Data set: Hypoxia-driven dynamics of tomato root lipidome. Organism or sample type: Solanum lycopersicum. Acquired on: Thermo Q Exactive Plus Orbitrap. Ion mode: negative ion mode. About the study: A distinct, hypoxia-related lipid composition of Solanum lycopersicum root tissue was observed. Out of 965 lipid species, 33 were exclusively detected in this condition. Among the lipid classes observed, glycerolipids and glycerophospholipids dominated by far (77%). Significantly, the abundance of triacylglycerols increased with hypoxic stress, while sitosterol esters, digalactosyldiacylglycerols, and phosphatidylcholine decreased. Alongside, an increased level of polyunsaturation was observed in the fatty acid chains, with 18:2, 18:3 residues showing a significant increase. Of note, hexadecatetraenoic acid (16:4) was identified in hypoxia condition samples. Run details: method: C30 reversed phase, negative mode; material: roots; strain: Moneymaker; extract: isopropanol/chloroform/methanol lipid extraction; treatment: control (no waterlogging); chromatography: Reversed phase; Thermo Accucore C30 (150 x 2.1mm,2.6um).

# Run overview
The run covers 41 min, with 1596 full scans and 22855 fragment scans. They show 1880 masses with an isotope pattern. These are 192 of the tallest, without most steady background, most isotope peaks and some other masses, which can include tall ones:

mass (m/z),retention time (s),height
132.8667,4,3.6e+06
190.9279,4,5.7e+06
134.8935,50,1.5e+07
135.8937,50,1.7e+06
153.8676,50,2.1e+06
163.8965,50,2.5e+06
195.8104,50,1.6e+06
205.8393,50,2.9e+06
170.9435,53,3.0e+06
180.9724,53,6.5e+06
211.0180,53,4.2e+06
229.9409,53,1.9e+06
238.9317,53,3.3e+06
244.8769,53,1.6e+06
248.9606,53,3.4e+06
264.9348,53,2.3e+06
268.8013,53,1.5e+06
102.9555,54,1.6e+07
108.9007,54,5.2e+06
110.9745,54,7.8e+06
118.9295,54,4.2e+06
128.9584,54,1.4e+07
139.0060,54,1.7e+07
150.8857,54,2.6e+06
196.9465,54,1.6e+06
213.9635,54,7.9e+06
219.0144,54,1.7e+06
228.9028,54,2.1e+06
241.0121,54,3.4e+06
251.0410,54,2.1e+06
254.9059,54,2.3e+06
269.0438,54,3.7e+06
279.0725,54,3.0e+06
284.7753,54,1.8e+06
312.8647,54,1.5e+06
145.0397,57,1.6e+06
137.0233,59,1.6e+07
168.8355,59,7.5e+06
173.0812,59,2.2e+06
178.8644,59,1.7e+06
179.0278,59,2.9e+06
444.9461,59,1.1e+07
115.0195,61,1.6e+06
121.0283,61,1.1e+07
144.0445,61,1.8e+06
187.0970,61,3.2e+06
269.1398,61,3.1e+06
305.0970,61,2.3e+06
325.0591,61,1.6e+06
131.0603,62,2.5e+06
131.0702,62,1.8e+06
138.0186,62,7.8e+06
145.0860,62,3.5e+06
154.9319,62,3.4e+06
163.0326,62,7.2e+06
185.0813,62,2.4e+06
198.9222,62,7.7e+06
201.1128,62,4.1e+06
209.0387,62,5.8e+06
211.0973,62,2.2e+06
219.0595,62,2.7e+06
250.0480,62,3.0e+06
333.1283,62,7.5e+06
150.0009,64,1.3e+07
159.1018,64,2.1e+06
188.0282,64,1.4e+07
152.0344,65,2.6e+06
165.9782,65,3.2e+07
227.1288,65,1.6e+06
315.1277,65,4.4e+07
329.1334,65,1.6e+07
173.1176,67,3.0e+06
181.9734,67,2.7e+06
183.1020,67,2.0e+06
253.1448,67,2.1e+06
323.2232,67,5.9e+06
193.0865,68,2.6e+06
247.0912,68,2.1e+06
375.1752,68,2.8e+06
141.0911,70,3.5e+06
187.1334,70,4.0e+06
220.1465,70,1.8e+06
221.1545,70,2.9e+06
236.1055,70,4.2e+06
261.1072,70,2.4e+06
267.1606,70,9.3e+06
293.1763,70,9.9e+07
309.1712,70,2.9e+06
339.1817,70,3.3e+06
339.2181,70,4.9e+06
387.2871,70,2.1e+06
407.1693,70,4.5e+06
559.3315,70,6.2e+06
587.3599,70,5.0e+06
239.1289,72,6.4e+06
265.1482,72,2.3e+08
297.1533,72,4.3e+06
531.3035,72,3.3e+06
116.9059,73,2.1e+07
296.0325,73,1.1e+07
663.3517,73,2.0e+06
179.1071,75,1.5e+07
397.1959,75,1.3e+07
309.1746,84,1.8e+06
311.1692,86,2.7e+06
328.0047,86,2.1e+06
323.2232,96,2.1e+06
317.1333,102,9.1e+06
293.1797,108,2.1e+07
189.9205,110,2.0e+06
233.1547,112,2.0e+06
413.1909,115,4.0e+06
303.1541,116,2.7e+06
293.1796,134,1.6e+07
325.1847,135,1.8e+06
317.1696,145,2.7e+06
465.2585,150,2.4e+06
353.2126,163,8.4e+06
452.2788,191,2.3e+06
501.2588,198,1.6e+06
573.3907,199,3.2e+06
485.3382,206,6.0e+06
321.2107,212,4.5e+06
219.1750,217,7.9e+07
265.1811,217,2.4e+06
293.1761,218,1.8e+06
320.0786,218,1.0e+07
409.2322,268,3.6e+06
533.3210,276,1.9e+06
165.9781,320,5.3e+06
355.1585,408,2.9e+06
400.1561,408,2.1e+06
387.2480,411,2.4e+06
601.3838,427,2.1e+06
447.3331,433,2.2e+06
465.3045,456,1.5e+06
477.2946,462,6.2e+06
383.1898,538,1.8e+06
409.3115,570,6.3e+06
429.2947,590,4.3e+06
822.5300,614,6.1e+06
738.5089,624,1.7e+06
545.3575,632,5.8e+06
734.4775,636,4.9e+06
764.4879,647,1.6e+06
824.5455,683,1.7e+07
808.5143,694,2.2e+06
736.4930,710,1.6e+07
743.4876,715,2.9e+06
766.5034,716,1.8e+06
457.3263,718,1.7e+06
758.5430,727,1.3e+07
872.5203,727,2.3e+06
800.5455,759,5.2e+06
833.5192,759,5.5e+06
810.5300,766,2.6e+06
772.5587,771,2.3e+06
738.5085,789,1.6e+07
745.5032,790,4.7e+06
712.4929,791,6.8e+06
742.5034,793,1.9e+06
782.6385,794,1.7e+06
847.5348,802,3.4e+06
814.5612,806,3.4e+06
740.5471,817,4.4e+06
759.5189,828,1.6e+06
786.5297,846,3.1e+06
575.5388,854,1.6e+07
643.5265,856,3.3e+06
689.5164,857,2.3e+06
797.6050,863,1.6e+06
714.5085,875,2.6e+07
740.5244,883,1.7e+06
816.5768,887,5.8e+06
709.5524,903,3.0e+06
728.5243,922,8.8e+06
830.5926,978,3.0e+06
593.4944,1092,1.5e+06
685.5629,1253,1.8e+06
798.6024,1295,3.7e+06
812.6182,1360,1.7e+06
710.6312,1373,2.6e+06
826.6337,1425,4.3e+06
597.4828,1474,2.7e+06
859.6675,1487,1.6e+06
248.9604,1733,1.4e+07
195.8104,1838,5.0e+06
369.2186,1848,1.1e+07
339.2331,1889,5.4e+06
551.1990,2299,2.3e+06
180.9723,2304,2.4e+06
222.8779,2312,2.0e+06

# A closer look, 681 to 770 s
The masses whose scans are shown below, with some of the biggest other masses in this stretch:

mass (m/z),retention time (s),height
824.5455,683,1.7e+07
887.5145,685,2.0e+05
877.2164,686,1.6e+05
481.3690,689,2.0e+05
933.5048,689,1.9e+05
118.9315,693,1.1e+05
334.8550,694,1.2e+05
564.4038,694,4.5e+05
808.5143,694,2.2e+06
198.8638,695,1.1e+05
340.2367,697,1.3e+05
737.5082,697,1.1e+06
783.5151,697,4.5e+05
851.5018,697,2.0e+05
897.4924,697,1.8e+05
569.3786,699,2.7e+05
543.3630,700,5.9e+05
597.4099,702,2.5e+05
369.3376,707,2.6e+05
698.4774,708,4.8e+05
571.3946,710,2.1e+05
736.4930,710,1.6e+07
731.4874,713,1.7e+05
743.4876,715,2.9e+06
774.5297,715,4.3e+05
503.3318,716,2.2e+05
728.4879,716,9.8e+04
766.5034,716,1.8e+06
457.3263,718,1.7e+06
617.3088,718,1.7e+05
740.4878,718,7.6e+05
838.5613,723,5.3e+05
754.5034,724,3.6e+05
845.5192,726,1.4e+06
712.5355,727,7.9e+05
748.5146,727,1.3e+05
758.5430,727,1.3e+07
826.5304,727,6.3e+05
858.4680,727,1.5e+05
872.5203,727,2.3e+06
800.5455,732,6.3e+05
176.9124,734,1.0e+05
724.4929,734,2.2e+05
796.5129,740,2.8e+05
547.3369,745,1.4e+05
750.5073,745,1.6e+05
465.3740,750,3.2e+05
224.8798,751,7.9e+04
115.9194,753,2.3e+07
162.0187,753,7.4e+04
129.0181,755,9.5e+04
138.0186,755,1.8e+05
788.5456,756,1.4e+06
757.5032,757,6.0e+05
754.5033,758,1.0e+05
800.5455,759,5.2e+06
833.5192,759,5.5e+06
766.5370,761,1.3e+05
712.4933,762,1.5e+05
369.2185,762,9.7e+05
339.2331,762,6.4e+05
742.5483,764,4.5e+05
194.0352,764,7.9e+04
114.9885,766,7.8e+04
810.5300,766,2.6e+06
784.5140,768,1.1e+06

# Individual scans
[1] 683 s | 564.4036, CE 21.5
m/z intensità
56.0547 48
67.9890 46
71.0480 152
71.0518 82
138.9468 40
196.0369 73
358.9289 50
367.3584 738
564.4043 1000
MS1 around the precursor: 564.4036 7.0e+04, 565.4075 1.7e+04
Fragments are those of a lysophosphatidylethanolamine. Mass fits LPE 24:0, C29H60NO7P, as [M-H]-. Branching and the place of the chain on the backbone are not determined.

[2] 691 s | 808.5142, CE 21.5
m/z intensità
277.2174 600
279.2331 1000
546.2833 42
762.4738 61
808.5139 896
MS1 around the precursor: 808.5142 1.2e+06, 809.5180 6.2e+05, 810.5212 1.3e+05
Assigned product ions: 279.2331 C18H31O2-, 277.2174 C18H29O2-. Probably PS 38:5, C44H76NO10P, as [M-H]-.

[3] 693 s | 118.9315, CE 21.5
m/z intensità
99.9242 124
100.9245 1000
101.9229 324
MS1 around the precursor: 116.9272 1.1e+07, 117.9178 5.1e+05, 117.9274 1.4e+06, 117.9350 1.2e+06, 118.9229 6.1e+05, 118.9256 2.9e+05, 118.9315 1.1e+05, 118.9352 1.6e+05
Likely inorganic or metal-containing ion. The spectrum may be mixed.

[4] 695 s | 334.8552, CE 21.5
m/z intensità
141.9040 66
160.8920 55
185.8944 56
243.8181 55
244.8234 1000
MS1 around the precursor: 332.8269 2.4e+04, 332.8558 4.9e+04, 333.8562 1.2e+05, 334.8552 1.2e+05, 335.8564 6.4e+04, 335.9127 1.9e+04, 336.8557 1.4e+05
Likely inorganic or metal-containing ion.

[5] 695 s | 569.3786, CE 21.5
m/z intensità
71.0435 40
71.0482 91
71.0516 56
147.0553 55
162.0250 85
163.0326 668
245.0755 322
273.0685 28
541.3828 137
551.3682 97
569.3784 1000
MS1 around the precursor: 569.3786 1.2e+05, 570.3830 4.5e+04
Mass differences fit H2O to 551.3682, CO to 541.3828.

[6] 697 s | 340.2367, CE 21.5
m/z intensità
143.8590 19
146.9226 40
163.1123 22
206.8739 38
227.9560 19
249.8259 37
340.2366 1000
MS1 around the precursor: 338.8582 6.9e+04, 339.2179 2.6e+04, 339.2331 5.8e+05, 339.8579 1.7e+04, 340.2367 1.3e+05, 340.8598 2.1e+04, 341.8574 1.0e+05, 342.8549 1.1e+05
The ion is C23H31O2-. The selected precursor is its M+1 isotope peak.

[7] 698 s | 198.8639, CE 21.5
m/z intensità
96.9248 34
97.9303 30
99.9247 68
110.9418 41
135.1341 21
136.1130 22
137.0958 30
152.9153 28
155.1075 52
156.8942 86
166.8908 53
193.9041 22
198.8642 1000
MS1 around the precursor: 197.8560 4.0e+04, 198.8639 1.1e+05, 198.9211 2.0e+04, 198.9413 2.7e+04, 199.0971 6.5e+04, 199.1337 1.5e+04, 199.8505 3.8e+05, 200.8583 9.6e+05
Likely inorganic or metal-containing ion. The spectrum may be mixed.

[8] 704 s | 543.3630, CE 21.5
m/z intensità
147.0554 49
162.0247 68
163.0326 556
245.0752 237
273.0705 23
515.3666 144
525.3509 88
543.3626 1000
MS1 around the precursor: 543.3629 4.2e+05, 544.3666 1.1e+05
Mass differences fit H2O to 525.3509, CO to 515.3666.

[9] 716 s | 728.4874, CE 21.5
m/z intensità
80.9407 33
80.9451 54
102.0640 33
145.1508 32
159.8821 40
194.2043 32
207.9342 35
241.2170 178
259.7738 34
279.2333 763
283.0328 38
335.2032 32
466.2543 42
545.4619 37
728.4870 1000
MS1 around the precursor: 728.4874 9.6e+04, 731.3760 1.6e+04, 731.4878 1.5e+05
Fragments: 279.2333 C18H31O2-, 241.2170 C15H29O2-. C39H71NO9P-; most likely C39H72NO9P as [M-H]-. No structure assigned. Class: Glycerophospholipids.

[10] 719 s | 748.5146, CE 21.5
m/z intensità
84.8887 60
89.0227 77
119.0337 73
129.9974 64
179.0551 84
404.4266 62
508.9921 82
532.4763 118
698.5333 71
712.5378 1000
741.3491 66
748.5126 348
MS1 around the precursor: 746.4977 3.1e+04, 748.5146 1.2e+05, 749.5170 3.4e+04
Probably HexCer 34:2;O3, C40H75NO9, as [M+Cl]-. A better scan would help confirm this.

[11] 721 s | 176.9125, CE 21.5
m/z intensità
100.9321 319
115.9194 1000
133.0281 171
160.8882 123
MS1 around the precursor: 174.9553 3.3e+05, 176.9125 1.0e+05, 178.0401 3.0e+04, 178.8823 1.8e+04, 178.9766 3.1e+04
Likely inorganic or metal-containing ion.

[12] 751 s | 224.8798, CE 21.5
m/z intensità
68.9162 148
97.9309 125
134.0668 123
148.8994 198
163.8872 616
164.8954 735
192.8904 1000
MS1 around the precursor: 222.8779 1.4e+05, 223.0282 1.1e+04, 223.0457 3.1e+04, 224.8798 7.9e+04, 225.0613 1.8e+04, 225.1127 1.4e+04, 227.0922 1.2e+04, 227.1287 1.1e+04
Likely inorganic or metal-containing ion.

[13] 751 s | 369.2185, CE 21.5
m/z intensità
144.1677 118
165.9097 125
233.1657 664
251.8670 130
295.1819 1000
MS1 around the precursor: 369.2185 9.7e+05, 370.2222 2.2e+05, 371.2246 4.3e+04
Tentative composition C22H29N2O3-. A better scan would help confirm this.

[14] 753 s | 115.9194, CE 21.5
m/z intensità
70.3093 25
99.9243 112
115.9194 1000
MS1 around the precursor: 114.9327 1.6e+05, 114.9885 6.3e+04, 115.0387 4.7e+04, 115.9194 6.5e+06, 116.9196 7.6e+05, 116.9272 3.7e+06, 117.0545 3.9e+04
Likely inorganic or metal-containing ion. A better scan would help confirm this.

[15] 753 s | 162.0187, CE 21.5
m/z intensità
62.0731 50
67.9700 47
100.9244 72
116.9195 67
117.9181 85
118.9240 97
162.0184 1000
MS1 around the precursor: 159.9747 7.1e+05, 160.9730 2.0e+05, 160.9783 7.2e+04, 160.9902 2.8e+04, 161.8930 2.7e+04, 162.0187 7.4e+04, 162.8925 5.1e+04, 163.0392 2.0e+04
Likely inorganic or metal-containing ion.

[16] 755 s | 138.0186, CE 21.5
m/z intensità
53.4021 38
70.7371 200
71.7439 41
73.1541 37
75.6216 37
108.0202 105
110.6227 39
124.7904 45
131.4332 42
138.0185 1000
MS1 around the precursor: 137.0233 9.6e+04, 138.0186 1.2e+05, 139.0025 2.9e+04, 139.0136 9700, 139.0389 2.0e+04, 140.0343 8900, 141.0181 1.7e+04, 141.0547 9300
Likely inorganic or metal-containing ion. A better scan would help confirm this.

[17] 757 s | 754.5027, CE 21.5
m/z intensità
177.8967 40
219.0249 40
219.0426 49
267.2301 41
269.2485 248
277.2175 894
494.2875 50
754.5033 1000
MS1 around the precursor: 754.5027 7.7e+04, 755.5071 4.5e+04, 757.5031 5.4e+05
Assigned ions: 494.2875 C23H45NO8P-, 277.2175 C18H29O2-, 269.2485 C17H33O2-. C41H73NO9P-; most likely C41H74NO9P as [M-H]-. No structure assigned. Class: Glycerophospholipids.

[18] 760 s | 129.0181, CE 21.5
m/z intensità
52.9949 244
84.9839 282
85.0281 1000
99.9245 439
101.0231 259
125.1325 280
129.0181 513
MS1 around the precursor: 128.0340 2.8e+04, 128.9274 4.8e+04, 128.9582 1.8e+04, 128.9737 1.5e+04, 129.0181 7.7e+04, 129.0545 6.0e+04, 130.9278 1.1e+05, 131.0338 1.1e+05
Likely inorganic or metal-containing ion. The spectrum may be mixed.

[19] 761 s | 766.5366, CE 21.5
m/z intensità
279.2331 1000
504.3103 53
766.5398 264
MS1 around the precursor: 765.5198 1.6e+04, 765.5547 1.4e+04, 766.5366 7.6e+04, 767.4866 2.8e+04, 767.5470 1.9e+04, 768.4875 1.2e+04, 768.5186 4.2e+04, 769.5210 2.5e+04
C43H77NO8P-; most likely C43H78NO8P as [M-H]-. No structure assigned. Class: Glycerophospholipids.
Possible structures (probability):
- 20% CCCCCC=CCC=CCCCCCCCC(=O)OCC(COP(=O)(O)OCCN(C)C)OC(=O)CCCCCCCC=CCC=CCCCCC as [M-H]-
- 4% CCCCCC=CCC=CCCCCCCCC(=O)OCC(OC(=O)CCCCCCCC=CCC=CCCCCC)OP(=O)(O)OCC[N+](C)(C)C as [M-H]-
- 76% something else

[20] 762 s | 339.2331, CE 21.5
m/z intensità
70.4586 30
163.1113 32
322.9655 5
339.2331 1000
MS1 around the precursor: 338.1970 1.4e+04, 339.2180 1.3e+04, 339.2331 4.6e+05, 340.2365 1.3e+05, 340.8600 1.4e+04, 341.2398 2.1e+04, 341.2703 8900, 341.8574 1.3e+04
The ion is C23H31O2-. A better scan would help confirm this.

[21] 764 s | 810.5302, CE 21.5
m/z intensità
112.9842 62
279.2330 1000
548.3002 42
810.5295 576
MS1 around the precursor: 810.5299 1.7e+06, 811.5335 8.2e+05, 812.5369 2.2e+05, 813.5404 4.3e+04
Assigned product ions: 548.3002 C26H47NO9P-, 279.2330 C18H31O2-. Probably PS 38:4, C44H78NO10P, as [M-H]-.

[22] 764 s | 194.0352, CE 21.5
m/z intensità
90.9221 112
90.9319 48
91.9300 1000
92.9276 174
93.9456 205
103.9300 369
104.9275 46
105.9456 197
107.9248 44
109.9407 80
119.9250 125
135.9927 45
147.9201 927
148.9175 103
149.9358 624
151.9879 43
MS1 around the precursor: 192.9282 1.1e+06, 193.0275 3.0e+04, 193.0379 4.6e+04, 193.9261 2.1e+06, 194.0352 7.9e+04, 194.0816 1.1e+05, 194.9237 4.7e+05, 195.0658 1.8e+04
Likely inorganic or metal-containing ion. The spectrum may be mixed.

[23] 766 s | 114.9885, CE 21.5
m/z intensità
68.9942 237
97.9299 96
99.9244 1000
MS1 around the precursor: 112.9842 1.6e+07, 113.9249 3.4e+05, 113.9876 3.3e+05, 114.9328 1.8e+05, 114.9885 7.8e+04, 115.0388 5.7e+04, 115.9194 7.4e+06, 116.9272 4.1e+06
Likely inorganic or metal-containing ion. A better scan would help confirm this. The spectrum may be mixed.

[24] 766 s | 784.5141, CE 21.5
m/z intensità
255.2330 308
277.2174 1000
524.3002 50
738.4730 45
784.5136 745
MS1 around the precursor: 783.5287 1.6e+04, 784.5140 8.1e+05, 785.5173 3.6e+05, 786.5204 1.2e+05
Fragments: 277.2174 C18H29O2-, 255.2330 C16H31O2-. Probably PS 36:3, C42H76NO10P, as [M-H]-.

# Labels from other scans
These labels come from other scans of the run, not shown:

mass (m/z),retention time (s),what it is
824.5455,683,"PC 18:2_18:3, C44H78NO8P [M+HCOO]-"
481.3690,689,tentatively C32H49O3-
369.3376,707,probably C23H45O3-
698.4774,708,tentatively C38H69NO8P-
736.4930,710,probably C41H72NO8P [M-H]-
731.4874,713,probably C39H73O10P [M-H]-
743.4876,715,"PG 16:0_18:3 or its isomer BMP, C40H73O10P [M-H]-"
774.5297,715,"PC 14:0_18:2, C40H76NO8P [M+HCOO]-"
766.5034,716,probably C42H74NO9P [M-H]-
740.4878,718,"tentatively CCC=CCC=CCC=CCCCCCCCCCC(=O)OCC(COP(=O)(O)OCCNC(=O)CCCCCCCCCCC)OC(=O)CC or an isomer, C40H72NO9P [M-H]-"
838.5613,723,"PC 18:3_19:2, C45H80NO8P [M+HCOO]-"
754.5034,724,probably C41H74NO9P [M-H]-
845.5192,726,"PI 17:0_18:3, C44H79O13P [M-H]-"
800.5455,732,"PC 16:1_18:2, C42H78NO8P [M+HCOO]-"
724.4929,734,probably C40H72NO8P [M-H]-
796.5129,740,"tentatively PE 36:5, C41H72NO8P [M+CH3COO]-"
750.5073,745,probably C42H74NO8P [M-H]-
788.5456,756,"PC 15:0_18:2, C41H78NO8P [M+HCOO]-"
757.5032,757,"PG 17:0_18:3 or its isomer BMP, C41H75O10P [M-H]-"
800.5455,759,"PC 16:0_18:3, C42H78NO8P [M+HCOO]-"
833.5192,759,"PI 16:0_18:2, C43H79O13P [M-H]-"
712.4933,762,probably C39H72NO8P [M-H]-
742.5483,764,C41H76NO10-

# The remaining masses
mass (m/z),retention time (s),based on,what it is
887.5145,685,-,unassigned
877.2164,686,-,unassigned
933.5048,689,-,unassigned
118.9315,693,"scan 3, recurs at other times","probably an inorganic or metal-containing ion (perhaps background, or a peak's tail)"
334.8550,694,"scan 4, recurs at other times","probably an inorganic or metal-containing ion (perhaps background, or a peak's tail)"
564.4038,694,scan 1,"LPE 24:0, C29H60NO7P [M-H]-"
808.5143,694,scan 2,"likely PS 38:5, C44H76NO10P [M-H]-"
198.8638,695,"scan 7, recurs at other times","probably an inorganic or metal-containing ion (perhaps background, or a peak's tail)"
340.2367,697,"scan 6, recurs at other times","perhaps an isotope peak of C23H31O2- (perhaps background, or a peak's tail)"
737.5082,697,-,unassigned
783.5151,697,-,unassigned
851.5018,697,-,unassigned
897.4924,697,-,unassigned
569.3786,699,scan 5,unassigned
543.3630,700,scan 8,unassigned
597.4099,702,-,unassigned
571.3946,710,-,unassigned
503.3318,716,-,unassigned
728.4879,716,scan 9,probably C39H72NO9P [M-H]-
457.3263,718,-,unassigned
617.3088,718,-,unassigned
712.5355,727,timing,probably [M-H]- of the molecule that gives 748.5146 (likely HexCer 34:2;O3)
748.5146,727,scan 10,"likely HexCer 34:2;O3, C40H75NO9 [M+Cl]-"
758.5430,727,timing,probably [M+HCOO]- of the molecule that gives 748.5146 (likely HexCer 34:2;O3)
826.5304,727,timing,probably [M+CF3COO]- of the molecule that gives 748.5146 (likely HexCer 34:2;O3)
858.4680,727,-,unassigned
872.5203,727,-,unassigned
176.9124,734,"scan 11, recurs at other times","probably an inorganic or metal-containing ion (perhaps background, or a peak's tail)"
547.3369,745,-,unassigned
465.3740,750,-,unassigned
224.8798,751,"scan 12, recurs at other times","probably an inorganic or metal-containing ion (perhaps background, or a peak's tail)"
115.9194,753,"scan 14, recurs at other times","probably an inorganic or metal-containing ion (perhaps background, or a peak's tail)"
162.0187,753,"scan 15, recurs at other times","probably an inorganic or metal-containing ion (perhaps background, or a peak's tail)"
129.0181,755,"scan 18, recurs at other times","probably an inorganic or metal-containing ion (perhaps background, or a peak's tail)"
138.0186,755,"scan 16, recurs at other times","probably an inorganic or metal-containing ion (perhaps background, or a peak's tail)"
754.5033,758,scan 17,probably C41H74NO9P [M-H]-
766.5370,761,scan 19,probably C43H78NO8P [M-H]-
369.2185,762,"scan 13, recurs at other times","tentatively C22H29N2O3- (perhaps background, or a peak's tail)"
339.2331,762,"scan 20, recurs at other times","probably C23H31O2- (perhaps background, or a peak's tail)"
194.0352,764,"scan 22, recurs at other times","probably an inorganic or metal-containing ion (perhaps background, or a peak's tail)"
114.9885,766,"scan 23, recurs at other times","probably an inorganic or metal-containing ion (perhaps background, or a peak's tail)"
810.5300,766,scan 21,"likely PS 38:4, C44H78NO10P [M-H]-"
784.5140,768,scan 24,"likely PS 36:3, C42H76NO10P [M-H]-"

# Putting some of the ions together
- At 727 s, 4 masses probably come from one molecule, likely HexCer 34:2;O3 (C40H75NO9): 748.5146 [M+Cl]-, 712.5355 [M-H]-, 758.5430 [M+HCOO]- and 826.5304 [M+CF3COO]-.